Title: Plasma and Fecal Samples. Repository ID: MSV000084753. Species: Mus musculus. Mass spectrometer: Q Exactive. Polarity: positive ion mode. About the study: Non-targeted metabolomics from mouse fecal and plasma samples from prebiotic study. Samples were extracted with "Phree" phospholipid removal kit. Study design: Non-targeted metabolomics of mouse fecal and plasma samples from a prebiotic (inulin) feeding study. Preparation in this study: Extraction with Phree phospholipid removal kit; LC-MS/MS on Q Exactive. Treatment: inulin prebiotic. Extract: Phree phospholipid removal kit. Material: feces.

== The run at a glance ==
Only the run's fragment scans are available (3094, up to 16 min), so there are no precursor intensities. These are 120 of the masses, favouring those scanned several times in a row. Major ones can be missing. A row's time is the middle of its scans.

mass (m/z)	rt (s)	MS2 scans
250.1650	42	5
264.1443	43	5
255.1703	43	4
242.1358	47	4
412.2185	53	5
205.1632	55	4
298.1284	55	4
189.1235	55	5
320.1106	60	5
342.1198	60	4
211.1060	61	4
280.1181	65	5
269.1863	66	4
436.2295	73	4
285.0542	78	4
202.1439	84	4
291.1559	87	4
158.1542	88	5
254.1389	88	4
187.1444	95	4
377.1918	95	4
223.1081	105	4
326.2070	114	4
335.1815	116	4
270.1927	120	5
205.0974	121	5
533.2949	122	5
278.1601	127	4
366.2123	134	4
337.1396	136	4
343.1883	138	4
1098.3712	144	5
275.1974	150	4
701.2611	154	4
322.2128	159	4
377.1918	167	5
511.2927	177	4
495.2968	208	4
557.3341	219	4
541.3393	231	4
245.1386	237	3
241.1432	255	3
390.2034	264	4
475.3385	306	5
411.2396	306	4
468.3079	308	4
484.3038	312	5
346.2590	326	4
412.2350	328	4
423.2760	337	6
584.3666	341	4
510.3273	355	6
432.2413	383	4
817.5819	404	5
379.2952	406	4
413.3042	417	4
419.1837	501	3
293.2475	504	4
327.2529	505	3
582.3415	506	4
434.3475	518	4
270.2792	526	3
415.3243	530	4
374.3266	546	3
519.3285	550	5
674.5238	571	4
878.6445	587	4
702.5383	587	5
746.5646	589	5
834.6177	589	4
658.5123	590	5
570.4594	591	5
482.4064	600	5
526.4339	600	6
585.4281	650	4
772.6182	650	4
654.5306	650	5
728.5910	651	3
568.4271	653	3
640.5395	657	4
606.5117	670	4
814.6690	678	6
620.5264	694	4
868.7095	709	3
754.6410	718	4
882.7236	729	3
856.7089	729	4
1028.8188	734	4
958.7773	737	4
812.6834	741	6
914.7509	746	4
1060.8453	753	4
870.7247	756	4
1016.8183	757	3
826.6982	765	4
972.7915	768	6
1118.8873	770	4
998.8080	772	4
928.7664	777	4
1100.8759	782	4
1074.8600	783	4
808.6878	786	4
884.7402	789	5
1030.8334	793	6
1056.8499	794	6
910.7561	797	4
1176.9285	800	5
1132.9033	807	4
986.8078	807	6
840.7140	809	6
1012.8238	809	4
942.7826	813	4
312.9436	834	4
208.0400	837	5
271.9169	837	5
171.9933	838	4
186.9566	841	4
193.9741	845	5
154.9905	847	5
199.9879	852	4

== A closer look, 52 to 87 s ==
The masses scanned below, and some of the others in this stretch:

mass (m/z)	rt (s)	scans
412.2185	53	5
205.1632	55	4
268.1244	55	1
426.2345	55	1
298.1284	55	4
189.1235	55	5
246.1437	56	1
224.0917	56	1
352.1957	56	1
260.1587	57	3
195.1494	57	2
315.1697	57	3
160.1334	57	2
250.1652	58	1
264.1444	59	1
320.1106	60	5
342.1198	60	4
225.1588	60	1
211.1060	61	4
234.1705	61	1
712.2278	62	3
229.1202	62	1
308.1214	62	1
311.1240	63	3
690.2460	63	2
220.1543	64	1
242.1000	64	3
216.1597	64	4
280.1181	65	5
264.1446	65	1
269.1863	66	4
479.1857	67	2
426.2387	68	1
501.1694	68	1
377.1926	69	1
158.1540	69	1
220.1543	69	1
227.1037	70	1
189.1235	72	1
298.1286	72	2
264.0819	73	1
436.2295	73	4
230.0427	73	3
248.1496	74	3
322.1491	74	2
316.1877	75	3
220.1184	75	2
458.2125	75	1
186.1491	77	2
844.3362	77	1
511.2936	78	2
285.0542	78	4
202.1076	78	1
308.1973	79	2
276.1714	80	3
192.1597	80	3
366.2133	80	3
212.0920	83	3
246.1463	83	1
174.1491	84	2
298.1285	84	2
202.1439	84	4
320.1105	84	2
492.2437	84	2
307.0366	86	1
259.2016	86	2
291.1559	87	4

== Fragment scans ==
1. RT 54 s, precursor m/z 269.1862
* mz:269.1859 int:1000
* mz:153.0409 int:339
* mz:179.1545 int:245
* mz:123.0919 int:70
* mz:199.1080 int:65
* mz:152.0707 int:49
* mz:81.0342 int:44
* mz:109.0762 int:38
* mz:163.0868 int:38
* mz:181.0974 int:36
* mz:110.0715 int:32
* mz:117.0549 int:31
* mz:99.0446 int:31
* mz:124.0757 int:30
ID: Low-mass fragments fit 152.0707 C8H10NO2+, 124.0757 C7H10NO+, 123.0919 C7H11N2+, 117.0549 C5H9O3+, 109.0762 C6H9N2+, 99.0446 C5H7O2+, 81.0342 C5H5O+.

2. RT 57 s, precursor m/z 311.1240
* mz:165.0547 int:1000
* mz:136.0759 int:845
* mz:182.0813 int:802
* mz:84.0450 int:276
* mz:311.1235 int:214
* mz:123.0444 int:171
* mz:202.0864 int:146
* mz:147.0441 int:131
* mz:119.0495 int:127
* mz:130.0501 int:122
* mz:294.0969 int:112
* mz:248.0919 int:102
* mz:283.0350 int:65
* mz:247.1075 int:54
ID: [M+H]+, C14H18N2O6, NC(CCC(O)=NC(Cc1ccc(O)cc1)C(=O)O)C(=O)O, Glutamyltyrosine [level 2]. Class: Organic acids and derivatives / Carboxylic acids and derivatives.
Peaks:
- m/z 84.0450 C4H6NO+
- m/z 119.0495 C8H7O+
- m/z 123.0444 C7H7O2+
- m/z 130.0501 C5H8NO3+
- m/z 136.0759 C8H10NO+ tyrosine immonium
- m/z 147.0441 C9H7O2+
- m/z 165.0547 C9H9O3+ from *C(Cc1ccc(O)cc1)C(=O)O
- m/z 182.0813 C9H12NO3+
- m/z 202.0864 C12H12NO2+
- m/z 248.0919 C13H14NO4+ loss of CH5NO2
- m/z 294.0969 C14H16NO6+ loss of NH3
- m/z 311.1235 C14H19N2O6+ precursor

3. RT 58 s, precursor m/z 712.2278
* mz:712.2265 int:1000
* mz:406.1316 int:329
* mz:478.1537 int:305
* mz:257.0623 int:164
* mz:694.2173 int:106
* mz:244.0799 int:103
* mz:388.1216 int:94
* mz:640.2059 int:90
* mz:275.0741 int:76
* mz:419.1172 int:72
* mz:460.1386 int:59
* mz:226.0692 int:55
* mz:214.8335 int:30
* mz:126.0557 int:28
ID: C26H43NNaO20+; most likely C26H43NO20 as [M+Na]+. No structure assigned. Confidence 0.98. Likely class: Organooxygen compounds.
Peaks:
- m/z 126.0557 C6H8NO2+
- m/z 226.0692 C8H13NNaO5+
- m/z 244.0799 C8H15NNaO6+
- m/z 275.0741 C9H16NaO8+
- m/z 388.1216 C14H23NNaO10+
- m/z 406.1316 C14H25NNaO11+
- m/z 478.1537 C17H29NNaO13+
- m/z 640.2059 C23H39NNaO18+ loss of C3H4O2
- m/z 694.2173 C26H41NNaO19+ loss of H2O
- m/z 712.2265 C26H43NNaO20+ precursor

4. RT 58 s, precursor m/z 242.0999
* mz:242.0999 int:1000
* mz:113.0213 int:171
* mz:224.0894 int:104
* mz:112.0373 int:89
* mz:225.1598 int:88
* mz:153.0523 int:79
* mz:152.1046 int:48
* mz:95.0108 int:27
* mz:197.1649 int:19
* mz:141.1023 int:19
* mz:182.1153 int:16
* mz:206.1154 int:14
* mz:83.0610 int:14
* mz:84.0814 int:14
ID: Likely pantothenic acid, CC(C)(CO)C(O)C(=O)NCCC(=O)O (C9H17NO5, [M+Na]+). This scan alone may not settle the call. Confidence 0.79.
Peaks:
- m/z 84.0814 C5H10N+
- m/z 95.0108 C3H4NaO2+
- m/z 112.0373 C3H7NNaO2+
- m/z 113.0213 C3H6NaO3+
- m/z 152.1046 C7H15NNaO+ loss of C2H2O4
- m/z 153.0523 C6H10NaO3+ loss of C3H7NO2
- m/z 224.0894 C9H15NNaO4+ loss of H2O
- m/z 242.0999 C9H17NNaO5+ precursor
Candidates for C9H17NO5 [M+Na]+, with the chance of each:
- pantothenic acid, CC(C)(CO)C(O)C(=O)NCCC(=O)O 0.79
- none of these 0.21

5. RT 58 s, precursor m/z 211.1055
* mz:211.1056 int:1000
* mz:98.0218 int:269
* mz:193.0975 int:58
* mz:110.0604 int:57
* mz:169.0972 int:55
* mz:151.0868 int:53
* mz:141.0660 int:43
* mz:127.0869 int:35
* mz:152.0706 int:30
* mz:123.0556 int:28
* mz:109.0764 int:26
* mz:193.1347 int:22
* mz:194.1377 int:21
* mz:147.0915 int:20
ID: C8H16N2NaO3+; most likely C8H16N2O3 as [M+Na]+. No structure assigned. Confidence 0.88. Likely class: Carboxylic acids and derivatives. This ion alone may not settle the call.
Peaks:
- m/z 98.0218 C2H5NNaO2+
- m/z 109.0764 C6H9N2+
- m/z 110.0604 C6H8NO+
- m/z 123.0556 C6H7N2O+
- m/z 127.0869 C6H11N2O+ loss of C2H5NaO2
- m/z 141.0660 C6H9N2O2+
- m/z 151.0868 C8H11N2O+
- m/z 152.0706 C8H10NO2+
- m/z 169.0972 C8H13N2O2+
- m/z 211.1056 C8H16N2NaO3+ precursor

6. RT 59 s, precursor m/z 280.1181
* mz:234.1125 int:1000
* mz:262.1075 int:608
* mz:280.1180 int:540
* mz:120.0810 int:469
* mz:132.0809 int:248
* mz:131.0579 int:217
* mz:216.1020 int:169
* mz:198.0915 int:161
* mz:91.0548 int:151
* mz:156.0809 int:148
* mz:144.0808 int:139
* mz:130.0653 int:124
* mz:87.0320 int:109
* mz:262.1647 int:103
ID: The ion is C14H18NO5+. Confidence 0.99. Likely class: Carboxylic acids and derivatives.
Peaks:
- m/z 91.0548 C7H7+
- m/z 120.0810 C8H10N+
- m/z 130.0653 C9H8N+
- m/z 132.0809 C9H10N+
- m/z 144.0808 C10H10N+
- m/z 156.0809 C11H10N+
- m/z 198.0915 C13H12NO+
- m/z 216.1020 C13H14NO2+ loss of CH2O2 + H2O
- m/z 234.1125 C13H16NO3+ loss of CH2O2
- m/z 262.1075 C14H16NO4+ loss of H2O
- m/z 280.1180 C14H18NO5+ precursor

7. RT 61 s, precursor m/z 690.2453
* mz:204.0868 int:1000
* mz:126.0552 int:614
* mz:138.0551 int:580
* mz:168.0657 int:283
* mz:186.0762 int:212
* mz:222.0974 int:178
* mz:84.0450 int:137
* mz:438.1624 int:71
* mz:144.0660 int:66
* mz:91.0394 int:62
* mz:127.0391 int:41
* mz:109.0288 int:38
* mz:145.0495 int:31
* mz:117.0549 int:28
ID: Comes out with scan 3, and the two masses fit one molecule, C26H43NO20, as [M+Na]+ there and [M+H]+ here. The ion is then C26H44NO20+.
Peaks:
- m/z 84.0450 C4H6NO+
- m/z 91.0394 C3H7O3+
- m/z 126.0552 C6H8NO2+
- m/z 127.0391 C6H7O3+
- m/z 138.0551 C7H8NO2+
- m/z 144.0660 C6H10NO3+
- m/z 168.0657 C8H10NO3+
- m/z 186.0762 C8H12NO4+
- m/z 204.0868 C8H14NO5+
- m/z 222.0974 C8H16NO6+
- m/z 438.1624 C17H28NO12+

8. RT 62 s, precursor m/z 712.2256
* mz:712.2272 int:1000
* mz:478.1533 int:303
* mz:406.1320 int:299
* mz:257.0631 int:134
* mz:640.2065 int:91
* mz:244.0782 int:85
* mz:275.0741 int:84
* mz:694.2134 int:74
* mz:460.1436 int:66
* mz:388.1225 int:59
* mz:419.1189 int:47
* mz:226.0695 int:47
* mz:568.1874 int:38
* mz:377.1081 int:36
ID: C26H43NNaO20+; most likely C26H43NO20 as [M+Na]+. No structure assigned. Confidence 0.98. Likely class: Organooxygen compounds.
Peaks:
- m/z 226.0695 C8H13NNaO5+
- m/z 257.0631 C9H14NaO7+
- m/z 275.0741 C9H16NaO8+
- m/z 377.1081 C15H21O11+
- m/z 388.1225 C14H23NNaO10+
- m/z 406.1320 C14H25NNaO11+
- m/z 419.1189 C17H23O12+
- m/z 460.1436 C17H27NNaO12+
- m/z 478.1533 C17H29NNaO13+
- m/z 712.2272 C26H43NNaO20+ precursor

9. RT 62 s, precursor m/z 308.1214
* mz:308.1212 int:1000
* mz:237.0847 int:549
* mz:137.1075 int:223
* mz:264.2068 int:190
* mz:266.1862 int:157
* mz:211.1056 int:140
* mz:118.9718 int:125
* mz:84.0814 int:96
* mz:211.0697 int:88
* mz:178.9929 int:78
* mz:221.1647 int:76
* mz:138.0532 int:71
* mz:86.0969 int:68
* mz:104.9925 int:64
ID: Low-mass fragments fit 137.1075 C8H13N2+, 86.0969 C5H12N+, 84.0814 C5H10N+.

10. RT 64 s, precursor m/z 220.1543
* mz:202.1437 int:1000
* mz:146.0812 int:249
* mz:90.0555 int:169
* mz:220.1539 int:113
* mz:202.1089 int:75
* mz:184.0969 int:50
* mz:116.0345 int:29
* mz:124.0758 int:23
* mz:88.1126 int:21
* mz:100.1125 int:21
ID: C10H22NO4+; most likely C10H21NO4 as [M+H]+. No structure assigned. Confidence 0.99.
Peaks:
- m/z 90.0555 C3H8NO2+
- m/z 146.0812 C6H12NO3+ loss of C4H10O
- m/z 202.1437 C10H20NO3+ loss of H2O
- m/z 220.1539 C10H22NO4+ precursor

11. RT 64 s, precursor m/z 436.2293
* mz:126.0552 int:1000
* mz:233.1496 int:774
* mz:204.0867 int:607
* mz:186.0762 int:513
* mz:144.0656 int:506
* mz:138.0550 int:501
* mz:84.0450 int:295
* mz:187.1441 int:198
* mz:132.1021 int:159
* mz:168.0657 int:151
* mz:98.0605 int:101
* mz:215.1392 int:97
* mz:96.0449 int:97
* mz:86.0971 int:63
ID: C18H34N3O9+; most likely C18H33N3O9 as [M+H]+. No structure assigned. Confidence 0.99. Likely class: Organooxygen compounds.
Peaks:
- m/z 84.0450 C4H6NO+
- m/z 86.0971 C5H12N+
- m/z 96.0449 C5H6NO+
- m/z 98.0605 C5H8NO+
- m/z 126.0552 C6H8NO2+
- m/z 132.1021 C6H14NO2+
- m/z 138.0550 C7H8NO2+
- m/z 144.0656 C6H10NO3+
- m/z 168.0657 C8H10NO3+
- m/z 186.0762 C8H12NO4+
- m/z 187.1441 C9H19N2O2+
- m/z 204.0867 C8H14NO5+
- m/z 215.1392 C10H19N2O3+
- m/z 233.1496 C10H21N2O4+
Candidates for C18H33N3O9 [M+H]+, with the chance of each:
- CC(=O)NC1C(OC(C)C(N)C(=O)NC(CC(C)C)C(=O)O)OC(CO)C(O)C1O (in silico) 0.10
- CCC(C)C(NC(=O)C(N)C(C)OC1OC(CO)C(O)C(O)C1NC(C)=O)C(=O)O (in silico) 0.06
- none of these 0.84

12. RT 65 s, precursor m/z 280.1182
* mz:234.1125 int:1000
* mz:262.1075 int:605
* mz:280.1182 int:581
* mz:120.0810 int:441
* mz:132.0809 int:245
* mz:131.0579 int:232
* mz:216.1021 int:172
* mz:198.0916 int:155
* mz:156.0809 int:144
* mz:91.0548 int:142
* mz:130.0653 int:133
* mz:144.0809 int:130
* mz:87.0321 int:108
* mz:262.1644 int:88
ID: The ion is C14H18NO5+. Confidence 0.99. Likely class: Carboxylic acids and derivatives.
Peaks:
- m/z 91.0548 C7H7+
- m/z 120.0810 C8H10N+
- m/z 130.0653 C9H8N+
- m/z 132.0809 C9H10N+
- m/z 144.0809 C10H10N+
- m/z 156.0809 C11H10N+
- m/z 198.0916 C13H12NO+
- m/z 216.1021 C13H14NO2+ loss of CH2O2 + H2O
- m/z 234.1125 C13H16NO3+ loss of CH2O2
- m/z 262.1075 C14H16NO4+ loss of H2O
- m/z 280.1182 C14H18NO5+ precursor

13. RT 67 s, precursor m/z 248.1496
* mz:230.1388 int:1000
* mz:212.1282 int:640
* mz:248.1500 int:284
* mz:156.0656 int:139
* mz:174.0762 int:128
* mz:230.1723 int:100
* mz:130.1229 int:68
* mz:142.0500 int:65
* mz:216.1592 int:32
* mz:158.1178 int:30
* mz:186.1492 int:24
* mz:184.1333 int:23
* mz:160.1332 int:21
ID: C11H22NO5+; most likely C11H21NO5 as [M+H]+. No structure assigned. Confidence 0.75.
Peaks:
- m/z 130.1229 C7H16NO+
- m/z 174.0762 C7H12NO4+ loss of C4H10O
- m/z 212.1282 C11H18NO3+ loss of 2 H2O
- m/z 230.1388 C11H20NO4+ loss of H2O
- m/z 248.1500 C11H22NO5+ precursor

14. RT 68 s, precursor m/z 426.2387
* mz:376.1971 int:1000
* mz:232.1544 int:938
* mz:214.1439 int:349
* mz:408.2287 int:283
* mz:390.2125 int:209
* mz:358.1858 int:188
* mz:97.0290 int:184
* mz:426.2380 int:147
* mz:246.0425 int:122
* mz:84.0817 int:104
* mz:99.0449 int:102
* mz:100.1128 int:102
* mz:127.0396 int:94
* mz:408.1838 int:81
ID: Best ion formula, uncertain: C24H32N3O4+. Confidence 0.53.
Peaks:
- m/z 84.0817 C5H10N+
- m/z 97.0290 C5H5O2+
- m/z 99.0449 C5H7O2+
- m/z 100.1128 C6H14N+
- m/z 127.0396 C6H7O3+
- m/z 214.1439 C11H20NO3+
- m/z 232.1544 C11H22NO4+
- m/z 408.2287 C24H30N3O3+ loss of H2O
- m/z 426.2380 C24H32N3O4+ precursor

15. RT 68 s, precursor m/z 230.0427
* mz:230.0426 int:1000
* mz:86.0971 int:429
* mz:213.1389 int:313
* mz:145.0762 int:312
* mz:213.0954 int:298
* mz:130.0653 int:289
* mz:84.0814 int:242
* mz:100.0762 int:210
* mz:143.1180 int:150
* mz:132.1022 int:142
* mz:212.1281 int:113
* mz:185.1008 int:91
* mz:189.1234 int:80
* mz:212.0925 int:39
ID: The ion is C10H9NNaO4+. This ion alone may not settle the call. Much of the strong signal is not assigned to this ion.

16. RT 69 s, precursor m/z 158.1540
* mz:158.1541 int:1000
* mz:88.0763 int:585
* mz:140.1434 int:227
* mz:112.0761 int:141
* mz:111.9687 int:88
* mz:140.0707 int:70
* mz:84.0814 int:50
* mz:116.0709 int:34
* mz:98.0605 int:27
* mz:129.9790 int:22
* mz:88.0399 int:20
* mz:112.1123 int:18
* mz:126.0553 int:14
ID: Best ion formula, uncertain: C9H20NO+. This spectrum alone may not be enough to confirm it. Confidence 0.74.
Peaks:
- m/z 84.0814 C5H10N+ loss of C4H10O
- m/z 88.0763 C4H10NO+ loss of C5H10
- m/z 140.1434 C9H18N+ loss of H2O
- m/z 158.1541 C9H20NO+ precursor

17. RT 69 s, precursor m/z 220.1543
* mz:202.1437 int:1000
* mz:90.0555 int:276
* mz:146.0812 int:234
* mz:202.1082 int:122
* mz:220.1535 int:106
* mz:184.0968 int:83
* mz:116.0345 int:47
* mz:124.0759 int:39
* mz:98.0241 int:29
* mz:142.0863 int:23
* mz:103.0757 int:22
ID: C10H22NO4+; most likely C10H21NO4 as [M+H]+. No structure assigned. Confidence 0.99.
Peaks:
- m/z 90.0555 C3H8NO2+
- m/z 116.0345 C4H6NO3+
- m/z 146.0812 C6H12NO3+ loss of C4H10O
- m/z 202.1437 C10H20NO3+ loss of H2O
- m/z 220.1535 C10H22NO4+ precursor

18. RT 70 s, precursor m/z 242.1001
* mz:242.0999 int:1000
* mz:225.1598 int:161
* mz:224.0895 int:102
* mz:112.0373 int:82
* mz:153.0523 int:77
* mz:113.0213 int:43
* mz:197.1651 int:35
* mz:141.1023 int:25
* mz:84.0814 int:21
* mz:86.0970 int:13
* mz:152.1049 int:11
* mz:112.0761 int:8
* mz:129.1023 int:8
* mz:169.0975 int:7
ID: The ion is C9H17NNaO5+. Confidence 1.00.
Peaks:
- m/z 84.0814 C5H10N+
- m/z 86.0970 C5H12N+
- m/z 112.0373 C3H7NNaO2+
- m/z 112.0761 C6H10NO+
- m/z 113.0213 C3H6NaO3+
- m/z 152.1049 C7H15NNaO+ loss of C2H2O4
- m/z 153.0523 C6H10NaO3+ loss of C3H7NO2
- m/z 224.0895 C9H15NNaO4+ loss of H2O
- m/z 242.0999 C9H17NNaO5+ precursor

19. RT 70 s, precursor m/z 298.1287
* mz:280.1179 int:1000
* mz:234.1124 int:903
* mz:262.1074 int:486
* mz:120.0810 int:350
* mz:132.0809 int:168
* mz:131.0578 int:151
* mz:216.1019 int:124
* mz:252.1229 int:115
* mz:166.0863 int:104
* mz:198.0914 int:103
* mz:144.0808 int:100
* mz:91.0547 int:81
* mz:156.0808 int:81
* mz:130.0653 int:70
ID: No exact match. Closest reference: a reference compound, O=CC(NC(Cc1ccccc1)C(=O)O)C(O)C(O)C(O)CO ([M+H]+ 328.1391), shifted by -30.0106 (-CH2O). Ion C14H20NO6+, neutral C14H19NO6. The link is tentative.
Peaks:
- m/z 91.0547 C7H7+
- m/z 120.0810 C8H10N+
- m/z 130.0653 C9H8N+
- m/z 132.0809 C9H10N+
- m/z 144.0808 C10H10N+
- m/z 156.0808 C11H10N+
- m/z 166.0863 C9H12NO2+
- m/z 198.0914 C13H12NO+
- m/z 216.1019 C13H14NO2+
- m/z 234.1124 C13H16NO3+ loss of CH2O2 + H2O
- m/z 252.1229 C13H18NO4+ loss of CH2O2
- m/z 262.1074 C14H16NO4+ loss of 2 H2O
- m/z 280.1179 C14H18NO5+ loss of H2O

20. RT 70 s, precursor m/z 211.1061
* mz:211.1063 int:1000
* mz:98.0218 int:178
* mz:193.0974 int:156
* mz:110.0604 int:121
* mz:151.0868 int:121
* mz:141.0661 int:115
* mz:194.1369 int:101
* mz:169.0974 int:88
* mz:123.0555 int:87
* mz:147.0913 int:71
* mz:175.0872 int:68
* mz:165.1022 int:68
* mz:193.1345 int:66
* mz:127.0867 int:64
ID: C8H16N2NaO3+; most likely C8H16N2O3 as [M+Na]+. No structure assigned. This ion alone may not settle the call. Confidence 0.75.
Peaks:
- m/z 98.0218 C2H5NNaO2+
- m/z 110.0604 C6H8NO+
- m/z 123.0555 C6H7N2O+
- m/z 127.0867 C6H11N2O+ loss of C2H5NaO2
- m/z 141.0661 C6H9N2O2+
- m/z 151.0868 C8H11N2O+
- m/z 169.0974 C8H13N2O2+
- m/z 211.1063 C8H16N2NaO3+ precursor

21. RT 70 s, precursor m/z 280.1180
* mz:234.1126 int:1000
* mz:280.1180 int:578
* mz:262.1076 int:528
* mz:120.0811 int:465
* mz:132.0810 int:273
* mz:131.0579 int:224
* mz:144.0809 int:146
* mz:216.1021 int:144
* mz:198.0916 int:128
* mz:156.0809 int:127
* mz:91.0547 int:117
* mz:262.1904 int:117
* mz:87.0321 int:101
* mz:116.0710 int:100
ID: The ion is C14H18NO5+. Confidence 0.99. Likely class: Carboxylic acids and derivatives.
Peaks:
- m/z 91.0547 C7H7+
- m/z 116.0710 C5H10NO2+
- m/z 120.0811 C8H10N+
- m/z 132.0810 C9H10N+
- m/z 144.0809 C10H10N+
- m/z 156.0809 C11H10N+
- m/z 198.0916 C13H12NO+
- m/z 216.1021 C13H14NO2+ loss of CH2O2 + H2O
- m/z 234.1126 C13H16NO3+ loss of CH2O2
- m/z 262.1076 C14H16NO4+ loss of H2O
- m/z 280.1180 C14H18NO5+ precursor

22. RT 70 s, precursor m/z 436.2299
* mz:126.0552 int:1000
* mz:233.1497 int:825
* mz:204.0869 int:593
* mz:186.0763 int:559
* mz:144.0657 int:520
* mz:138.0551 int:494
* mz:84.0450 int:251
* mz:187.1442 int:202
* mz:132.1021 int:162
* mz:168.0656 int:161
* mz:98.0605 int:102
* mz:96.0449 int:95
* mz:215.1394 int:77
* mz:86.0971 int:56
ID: C18H34N3O9+; most likely C18H33N3O9 as [M+H]+. No structure assigned. Confidence 1.00. Likely class: Organooxygen compounds.
Peaks:
- m/z 84.0450 C4H6NO+
- m/z 86.0971 C5H12N+
- m/z 96.0449 C5H6NO+
- m/z 98.0605 C5H8NO+
- m/z 126.0552 C6H8NO2+
- m/z 132.1021 C6H14NO2+
- m/z 138.0551 C7H8NO2+
- m/z 144.0657 C6H10NO3+
- m/z 168.0656 C8H10NO3+
- m/z 186.0763 C8H12NO4+
- m/z 187.1442 C9H19N2O2+
- m/z 204.0869 C8H14NO5+
- m/z 215.1394 C10H19N2O3+
- m/z 233.1497 C10H21N2O4+
Candidates for C18H33N3O9 [M+H]+, with the chance of each:
- CC(=O)NC1C(OC(C)C(N)C(=O)NC(CC(C)C)C(=O)O)OC(CO)C(O)C1O (in silico) 0.10
- CCC(C)C(NC(=O)C(N)C(C)OC1OC(CO)C(O)C(O)C1NC(C)=O)C(=O)O (in silico) 0.06
- none of these 0.84

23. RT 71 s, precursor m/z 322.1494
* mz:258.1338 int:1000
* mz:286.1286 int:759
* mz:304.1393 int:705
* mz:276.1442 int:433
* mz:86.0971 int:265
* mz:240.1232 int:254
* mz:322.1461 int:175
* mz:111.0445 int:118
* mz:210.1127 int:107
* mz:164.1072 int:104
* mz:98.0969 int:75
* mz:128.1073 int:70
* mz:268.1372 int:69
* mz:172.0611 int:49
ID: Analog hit: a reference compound | CC(C)(C)C(N)C(=O)OCC(=O)C(O)C(O)C(O)CO | [M+H]+ | delta +27.9949 | +CO. Formula C13H23NO8, [M+H]+. The scaffold is a hypothesis.
Peaks:
- m/z 86.0971 C5H12N+
- m/z 98.0969 C6H12N+
- m/z 128.1073 C7H14NO+
- m/z 164.1072 C10H14NO+
- m/z 210.1127 C11H16NO3+
- m/z 240.1232 C12H18NO4+
- m/z 258.1338 C12H20NO5+ loss of CH2O2 + H2O
- m/z 276.1442 C12H22NO6+ loss of CH2O2
- m/z 286.1286 C13H20NO6+ loss of 2 H2O
- m/z 304.1393 C13H22NO7+ loss of H2O

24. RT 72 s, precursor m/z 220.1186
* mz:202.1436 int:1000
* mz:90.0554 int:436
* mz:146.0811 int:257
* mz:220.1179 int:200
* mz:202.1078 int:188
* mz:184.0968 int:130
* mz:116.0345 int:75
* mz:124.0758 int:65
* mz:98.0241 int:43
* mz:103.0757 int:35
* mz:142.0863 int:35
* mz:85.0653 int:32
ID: Likely pantothenic acid, CC(C)(CO)C(O)C(=O)NCCC(=O)O (C9H17NO5, [M+H]+). Confidence 0.85.
Peaks:
- m/z 90.0554 C3H8NO2+
- m/z 98.0241 C4H4NO2+
- m/z 116.0345 C4H6NO3+ from *C(=O)NCCC(=O)O
- m/z 124.0758 C7H10NO+
- m/z 146.0811 C6H12NO3+ from *NC(=O)C(O)C(C)(C)CO
- m/z 184.0968 C9H14NO3+ loss of 2 H2O
- m/z 202.1078 C9H16NO4+ loss of H2O
- m/z 220.1179 C9H18NO5+ precursor
Candidates for C9H17NO5 [M+H]+, with the chance of each:
- pantothenic acid, CC(C)(CO)C(O)C(=O)NCCC(=O)O 0.85
- none of these 0.15

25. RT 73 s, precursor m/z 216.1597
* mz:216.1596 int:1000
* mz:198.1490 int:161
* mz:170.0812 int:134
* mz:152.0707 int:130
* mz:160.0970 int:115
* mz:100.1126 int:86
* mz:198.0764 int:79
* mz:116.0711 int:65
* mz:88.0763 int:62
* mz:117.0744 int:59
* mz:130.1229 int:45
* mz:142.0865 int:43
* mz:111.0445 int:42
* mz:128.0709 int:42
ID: C11H22NO3+; most likely C11H21NO3 as [M+H]+. No structure assigned. Confidence 0.77.
Peaks:
- m/z 88.0763 C4H10NO+
- m/z 100.1126 C6H14N+
- m/z 111.0445 C6H7O2+
- m/z 116.0711 C5H10NO2+
- m/z 128.0709 C6H10NO2+ loss of C5H12O
- m/z 130.1229 C7H16NO+ loss of C4H6O2
- m/z 142.0865 C7H12NO2+ loss of C4H10O
- m/z 160.0970 C7H14NO3+ loss of C4H8
- m/z 198.1490 C11H20NO2+ loss of H2O
- m/z 216.1596 C11H22NO3+ precursor

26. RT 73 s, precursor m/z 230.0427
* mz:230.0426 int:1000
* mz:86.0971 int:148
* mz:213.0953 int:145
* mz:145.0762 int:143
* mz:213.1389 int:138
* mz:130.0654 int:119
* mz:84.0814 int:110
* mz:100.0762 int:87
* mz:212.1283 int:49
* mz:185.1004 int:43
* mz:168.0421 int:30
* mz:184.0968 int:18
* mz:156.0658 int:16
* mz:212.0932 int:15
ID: Best ion formula, uncertain: C10H9NNaO4+. This ion alone may not settle the call.

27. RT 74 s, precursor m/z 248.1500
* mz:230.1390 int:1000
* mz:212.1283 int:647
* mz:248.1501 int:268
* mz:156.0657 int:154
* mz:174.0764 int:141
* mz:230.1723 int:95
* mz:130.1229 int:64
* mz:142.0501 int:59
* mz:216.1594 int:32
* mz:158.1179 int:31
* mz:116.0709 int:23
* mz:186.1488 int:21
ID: C11H22NO5+; most likely C11H21NO5 as [M+H]+. No structure assigned. Confidence 0.75.
Peaks:
- m/z 130.1229 C7H16NO+
- m/z 174.0764 C7H12NO4+ loss of C4H10O
- m/z 212.1283 C11H18NO3+ loss of 2 H2O
- m/z 230.1390 C11H20NO4+ loss of H2O
- m/z 248.1501 C11H22NO5+ precursor

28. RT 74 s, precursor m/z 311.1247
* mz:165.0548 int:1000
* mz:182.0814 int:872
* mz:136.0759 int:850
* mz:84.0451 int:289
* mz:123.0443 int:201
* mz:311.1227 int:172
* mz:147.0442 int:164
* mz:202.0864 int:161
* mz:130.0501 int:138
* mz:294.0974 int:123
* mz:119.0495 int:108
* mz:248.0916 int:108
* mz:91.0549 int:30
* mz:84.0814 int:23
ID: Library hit: Glutamyltyrosine; C14H18N2O6; [M+H]+; NC(CCC(O)=NC(Cc1ccc(O)cc1)C(=O)O)C(=O)O. (Organic acids and derivatives / Carboxylic acids and derivatives).
Peaks:
- m/z 84.0451 C4H6NO+
- m/z 119.0495 C8H7O+
- m/z 123.0443 C7H7O2+
- m/z 130.0501 C5H8NO3+
- m/z 136.0759 C8H10NO+ tyrosine immonium
- m/z 147.0442 C9H7O2+
- m/z 165.0548 C9H9O3+ from *C(Cc1ccc(O)cc1)C(=O)O
- m/z 182.0814 C9H12NO3+
- m/z 202.0864 C12H12NO2+
- m/z 248.0916 C13H14NO4+ loss of CH5NO2
- m/z 294.0974 C14H16NO6+ loss of NH3
- m/z 311.1227 C14H19N2O6+ precursor

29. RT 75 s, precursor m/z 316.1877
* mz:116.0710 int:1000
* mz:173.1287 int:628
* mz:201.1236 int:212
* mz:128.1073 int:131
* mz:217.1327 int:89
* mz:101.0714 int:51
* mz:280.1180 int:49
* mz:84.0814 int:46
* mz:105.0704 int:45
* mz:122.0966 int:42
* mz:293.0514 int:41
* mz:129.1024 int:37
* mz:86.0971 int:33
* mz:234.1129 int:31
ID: C14H26N3O5+; most likely C14H25N3O5 as [M+H]+. No structure assigned. Confidence 0.97. Likely class: Carboxylic acids and derivatives.
Peaks:
- m/z 84.0814 C5H10N+
- m/z 101.0714 C4H9N2O+
- m/z 105.0704 C8H9+
- m/z 116.0710 C5H10NO2+
- m/z 122.0966 C8H12N+
- m/z 128.1073 C7H14NO+
- m/z 173.1287 C8H17N2O2+
- m/z 201.1236 C9H17N2O3+
Candidates for C14H25N3O5 [M+H]+, with the chance of each:
- Thr-Val-Pro, CC(C)C(NC(=O)C(N)C(C)O)C(=O)N1CCCC1C(=O)O 0.29
- Val-Thr-Pro, CC(C)C(N)C(=O)NC(C(=O)N1CCCC1C(=O)O)C(C)O 0.05
- Leu-Ser-Pro, CC(C)CC(N)C(=O)NC(CO)C(=O)N1CCCC1C(=O)O 0.04
- Ser-Leu-Pro, CC(C)CC(NC(=O)C(N)CO)C(=O)N1CCCC1C(=O)O 0.04
- none of these 0.58

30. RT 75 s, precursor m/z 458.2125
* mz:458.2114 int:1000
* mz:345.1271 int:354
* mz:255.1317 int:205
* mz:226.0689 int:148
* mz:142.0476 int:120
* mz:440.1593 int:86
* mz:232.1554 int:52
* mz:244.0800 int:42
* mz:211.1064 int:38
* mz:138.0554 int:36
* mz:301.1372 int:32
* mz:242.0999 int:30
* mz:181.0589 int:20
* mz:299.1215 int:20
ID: Appears at about the same time as scan 11, and together they fit one molecule, C18H33N3O9, as [M+H]+ there and [M+Na]+ here. That would make the ion C18H33N3NaO9+.
Peaks:
- m/z 138.0554 C7H8NO2+
- m/z 142.0476 C4H9NNaO3+
- m/z 181.0589 C6H10N2NaO3+
- m/z 211.1064 C8H16N2NaO3+
- m/z 226.0689 C8H13NNaO5+
- m/z 232.1554 C11H22NO4+
- m/z 242.0999 C9H17NNaO5+
- m/z 244.0800 C8H15NNaO6+
- m/z 255.1317 C10H20N2NaO4+
- m/z 299.1215 C11H20N2NaO6+
- m/z 301.1372 C11H22N2NaO6+
- m/z 345.1271 C12H22N2NaO8+
- m/z 458.2114 C18H33N3NaO9+ precursor

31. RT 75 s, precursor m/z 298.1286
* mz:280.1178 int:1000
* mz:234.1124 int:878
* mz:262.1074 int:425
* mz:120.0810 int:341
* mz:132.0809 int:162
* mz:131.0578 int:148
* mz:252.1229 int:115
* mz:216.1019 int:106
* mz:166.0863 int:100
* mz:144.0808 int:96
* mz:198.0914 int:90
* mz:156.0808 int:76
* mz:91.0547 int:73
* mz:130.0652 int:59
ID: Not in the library, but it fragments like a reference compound (O=CC(NC(Cc1ccccc1)C(=O)O)C(O)C(O)C(O)CO) offset by -30.0106 = -CH2O. Ion C14H20NO6+, neutral C14H19NO6. The formula is firmer than the structure.
Peaks:
- m/z 91.0547 C7H7+
- m/z 120.0810 C8H10N+
- m/z 130.0652 C9H8N+
- m/z 132.0809 C9H10N+
- m/z 144.0808 C10H10N+
- m/z 156.0808 C11H10N+
- m/z 166.0863 C9H12NO2+
- m/z 198.0914 C13H12NO+
- m/z 216.1019 C13H14NO2+
- m/z 234.1124 C13H16NO3+ loss of CH2O2 + H2O
- m/z 252.1229 C13H18NO4+ loss of CH2O2
- m/z 262.1074 C14H16NO4+ loss of 2 H2O
- m/z 280.1178 C14H18NO5+ loss of H2O

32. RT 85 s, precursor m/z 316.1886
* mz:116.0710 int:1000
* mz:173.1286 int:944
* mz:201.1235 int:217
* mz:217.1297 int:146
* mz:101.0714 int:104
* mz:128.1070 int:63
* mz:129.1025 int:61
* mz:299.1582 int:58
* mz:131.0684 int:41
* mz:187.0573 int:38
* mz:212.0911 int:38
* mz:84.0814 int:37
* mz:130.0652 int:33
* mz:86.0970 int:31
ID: C14H26N3O5+; most likely C14H25N3O5 as [M+H]+. No structure assigned. Confidence 0.98. Likely class: Carboxylic acids and derivatives.
Peaks:
- m/z 101.0714 C4H9N2O+
- m/z 116.0710 C5H10NO2+
- m/z 128.1070 C7H14NO+
- m/z 129.1025 C6H13N2O+
- m/z 173.1286 C8H17N2O2+
- m/z 201.1235 C9H17N2O3+
Candidates for C14H25N3O5 [M+H]+, with the chance of each:
- Thr-Val-Pro, CC(C)C(NC(=O)C(N)C(C)O)C(=O)N1CCCC1C(=O)O 0.29
- Val-Thr-Pro, CC(C)C(N)C(=O)NC(C(=O)N1CCCC1C(=O)O)C(C)O 0.05
- Leu-Ser-Pro, CC(C)CC(N)C(=O)NC(CO)C(=O)N1CCCC1C(=O)O 0.04
- Ser-Leu-Pro, CC(C)CC(NC(=O)C(N)CO)C(=O)N1CCCC1C(=O)O 0.04
- none of these 0.58

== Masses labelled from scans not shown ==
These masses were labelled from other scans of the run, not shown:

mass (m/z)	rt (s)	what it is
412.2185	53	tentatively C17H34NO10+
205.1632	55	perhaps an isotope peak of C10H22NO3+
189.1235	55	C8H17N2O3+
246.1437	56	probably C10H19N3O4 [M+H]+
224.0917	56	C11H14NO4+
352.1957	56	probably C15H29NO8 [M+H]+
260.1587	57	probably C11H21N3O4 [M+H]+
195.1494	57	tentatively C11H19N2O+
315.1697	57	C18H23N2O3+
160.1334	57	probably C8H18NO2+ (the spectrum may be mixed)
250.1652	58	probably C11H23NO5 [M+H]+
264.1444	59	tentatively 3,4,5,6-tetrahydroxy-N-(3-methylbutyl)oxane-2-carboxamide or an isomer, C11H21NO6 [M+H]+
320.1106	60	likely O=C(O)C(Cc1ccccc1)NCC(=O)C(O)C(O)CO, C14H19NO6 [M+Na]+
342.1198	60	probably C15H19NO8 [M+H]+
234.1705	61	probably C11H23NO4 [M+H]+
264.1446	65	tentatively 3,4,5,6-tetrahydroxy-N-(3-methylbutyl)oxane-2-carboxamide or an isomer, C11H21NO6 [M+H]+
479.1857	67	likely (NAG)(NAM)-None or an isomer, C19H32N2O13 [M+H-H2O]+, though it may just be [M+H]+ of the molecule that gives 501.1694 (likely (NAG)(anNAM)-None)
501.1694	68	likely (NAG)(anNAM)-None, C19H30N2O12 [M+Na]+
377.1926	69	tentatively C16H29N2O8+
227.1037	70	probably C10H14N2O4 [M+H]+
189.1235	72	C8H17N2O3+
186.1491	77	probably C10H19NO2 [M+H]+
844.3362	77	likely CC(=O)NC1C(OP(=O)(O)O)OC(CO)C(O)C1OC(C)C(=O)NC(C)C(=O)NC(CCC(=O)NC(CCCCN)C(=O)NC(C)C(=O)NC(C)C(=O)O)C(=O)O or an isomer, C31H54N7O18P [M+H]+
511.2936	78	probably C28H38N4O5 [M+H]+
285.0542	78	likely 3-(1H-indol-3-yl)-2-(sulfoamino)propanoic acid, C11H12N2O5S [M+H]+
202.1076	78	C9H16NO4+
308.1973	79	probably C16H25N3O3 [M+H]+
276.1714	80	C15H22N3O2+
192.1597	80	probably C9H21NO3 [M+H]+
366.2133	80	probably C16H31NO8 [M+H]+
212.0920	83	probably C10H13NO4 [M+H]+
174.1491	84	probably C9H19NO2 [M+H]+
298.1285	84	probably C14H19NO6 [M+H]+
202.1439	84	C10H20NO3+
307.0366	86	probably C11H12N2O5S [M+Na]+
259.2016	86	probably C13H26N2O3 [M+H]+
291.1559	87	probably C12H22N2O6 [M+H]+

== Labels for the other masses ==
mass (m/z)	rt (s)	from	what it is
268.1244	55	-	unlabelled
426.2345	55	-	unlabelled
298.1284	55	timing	probably [M+H]+ of the molecule that gives 320.1106 (likely O=C(O)C(Cc1ccccc1)NCC(=O)C(O)C(O)CO)
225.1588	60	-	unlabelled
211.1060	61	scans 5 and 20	probably C8H16N2O3 [M+Na]+
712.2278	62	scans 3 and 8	probably C26H43NO20 [M+Na]+
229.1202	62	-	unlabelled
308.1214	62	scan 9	unlabelled
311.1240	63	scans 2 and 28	putatively Glutamyltyrosine, C14H18N2O6 [M+H]+
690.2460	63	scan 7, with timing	probably [M+H]+ of the molecule that gives 712.2278 (C26H43NO20)
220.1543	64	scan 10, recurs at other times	probably C10H21NO4 [M+H]+ (perhaps background, or a peak's tail)
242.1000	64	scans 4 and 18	likely pantothenic acid, C9H17NO5 [M+Na]+
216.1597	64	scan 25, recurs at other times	probably C11H21NO3 [M+H]+ (perhaps background, or a peak's tail)
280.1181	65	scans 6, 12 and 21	C14H18NO5+
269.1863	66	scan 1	unlabelled
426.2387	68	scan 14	tentatively C24H32N3O4+
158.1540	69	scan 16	tentatively C9H20NO+
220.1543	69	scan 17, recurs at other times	probably C10H21NO4 [M+H]+ (perhaps background, or a peak's tail)
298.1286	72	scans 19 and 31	probably C14H19NO6 [M+H]+
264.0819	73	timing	probably [M+2Na-H]+ of the molecule that gives 220.1184 (likely pantothenic acid)
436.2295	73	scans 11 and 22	probably C18H33N3O9 [M+H]+
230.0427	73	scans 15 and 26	probably C10H9NNaO4+ (the spectrum may be mixed)
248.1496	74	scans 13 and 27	probably C11H21NO5 [M+H]+
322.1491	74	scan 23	probably C13H23NO8 [M+H]+
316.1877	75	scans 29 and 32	probably C14H25N3O5 [M+H]+
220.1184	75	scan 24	likely pantothenic acid, C9H17NO5 [M+H]+
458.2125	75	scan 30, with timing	probably [M+Na]+ of the molecule that gives 436.2295 (C18H33N3O9)
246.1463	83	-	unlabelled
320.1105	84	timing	probably [M+Na]+ of the molecule that gives 298.1285 (C14H19NO6)
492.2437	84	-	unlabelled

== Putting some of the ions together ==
- At 60 s, 2 masses probably come from one molecule, likely O=C(O)C(Cc1ccccc1)NCC(=O)C(O)C(O)CO (C14H19NO6): 320.1106 [M+Na]+ and 298.1284 [M+H]+.
- At 62 s, 2 masses probably come from one molecule, C26H43NO20: 712.2278 [M+Na]+ and 690.2460 [M+H]+.
- At 73 s, 2 masses probably come from one molecule, C18H33N3O9: 436.2295 [M+H]+ and 458.2125 [M+Na]+.
- At 75 s, 2 masses probably come from one molecule, likely pantothenic acid (C9H17NO5): 220.1184 [M+H]+ and 264.0819 [M+2Na-H]+.
- At 84 s, 2 masses probably come from one molecule, C14H19NO6: 298.1285 [M+H]+ and 320.1105 [M+Na]+.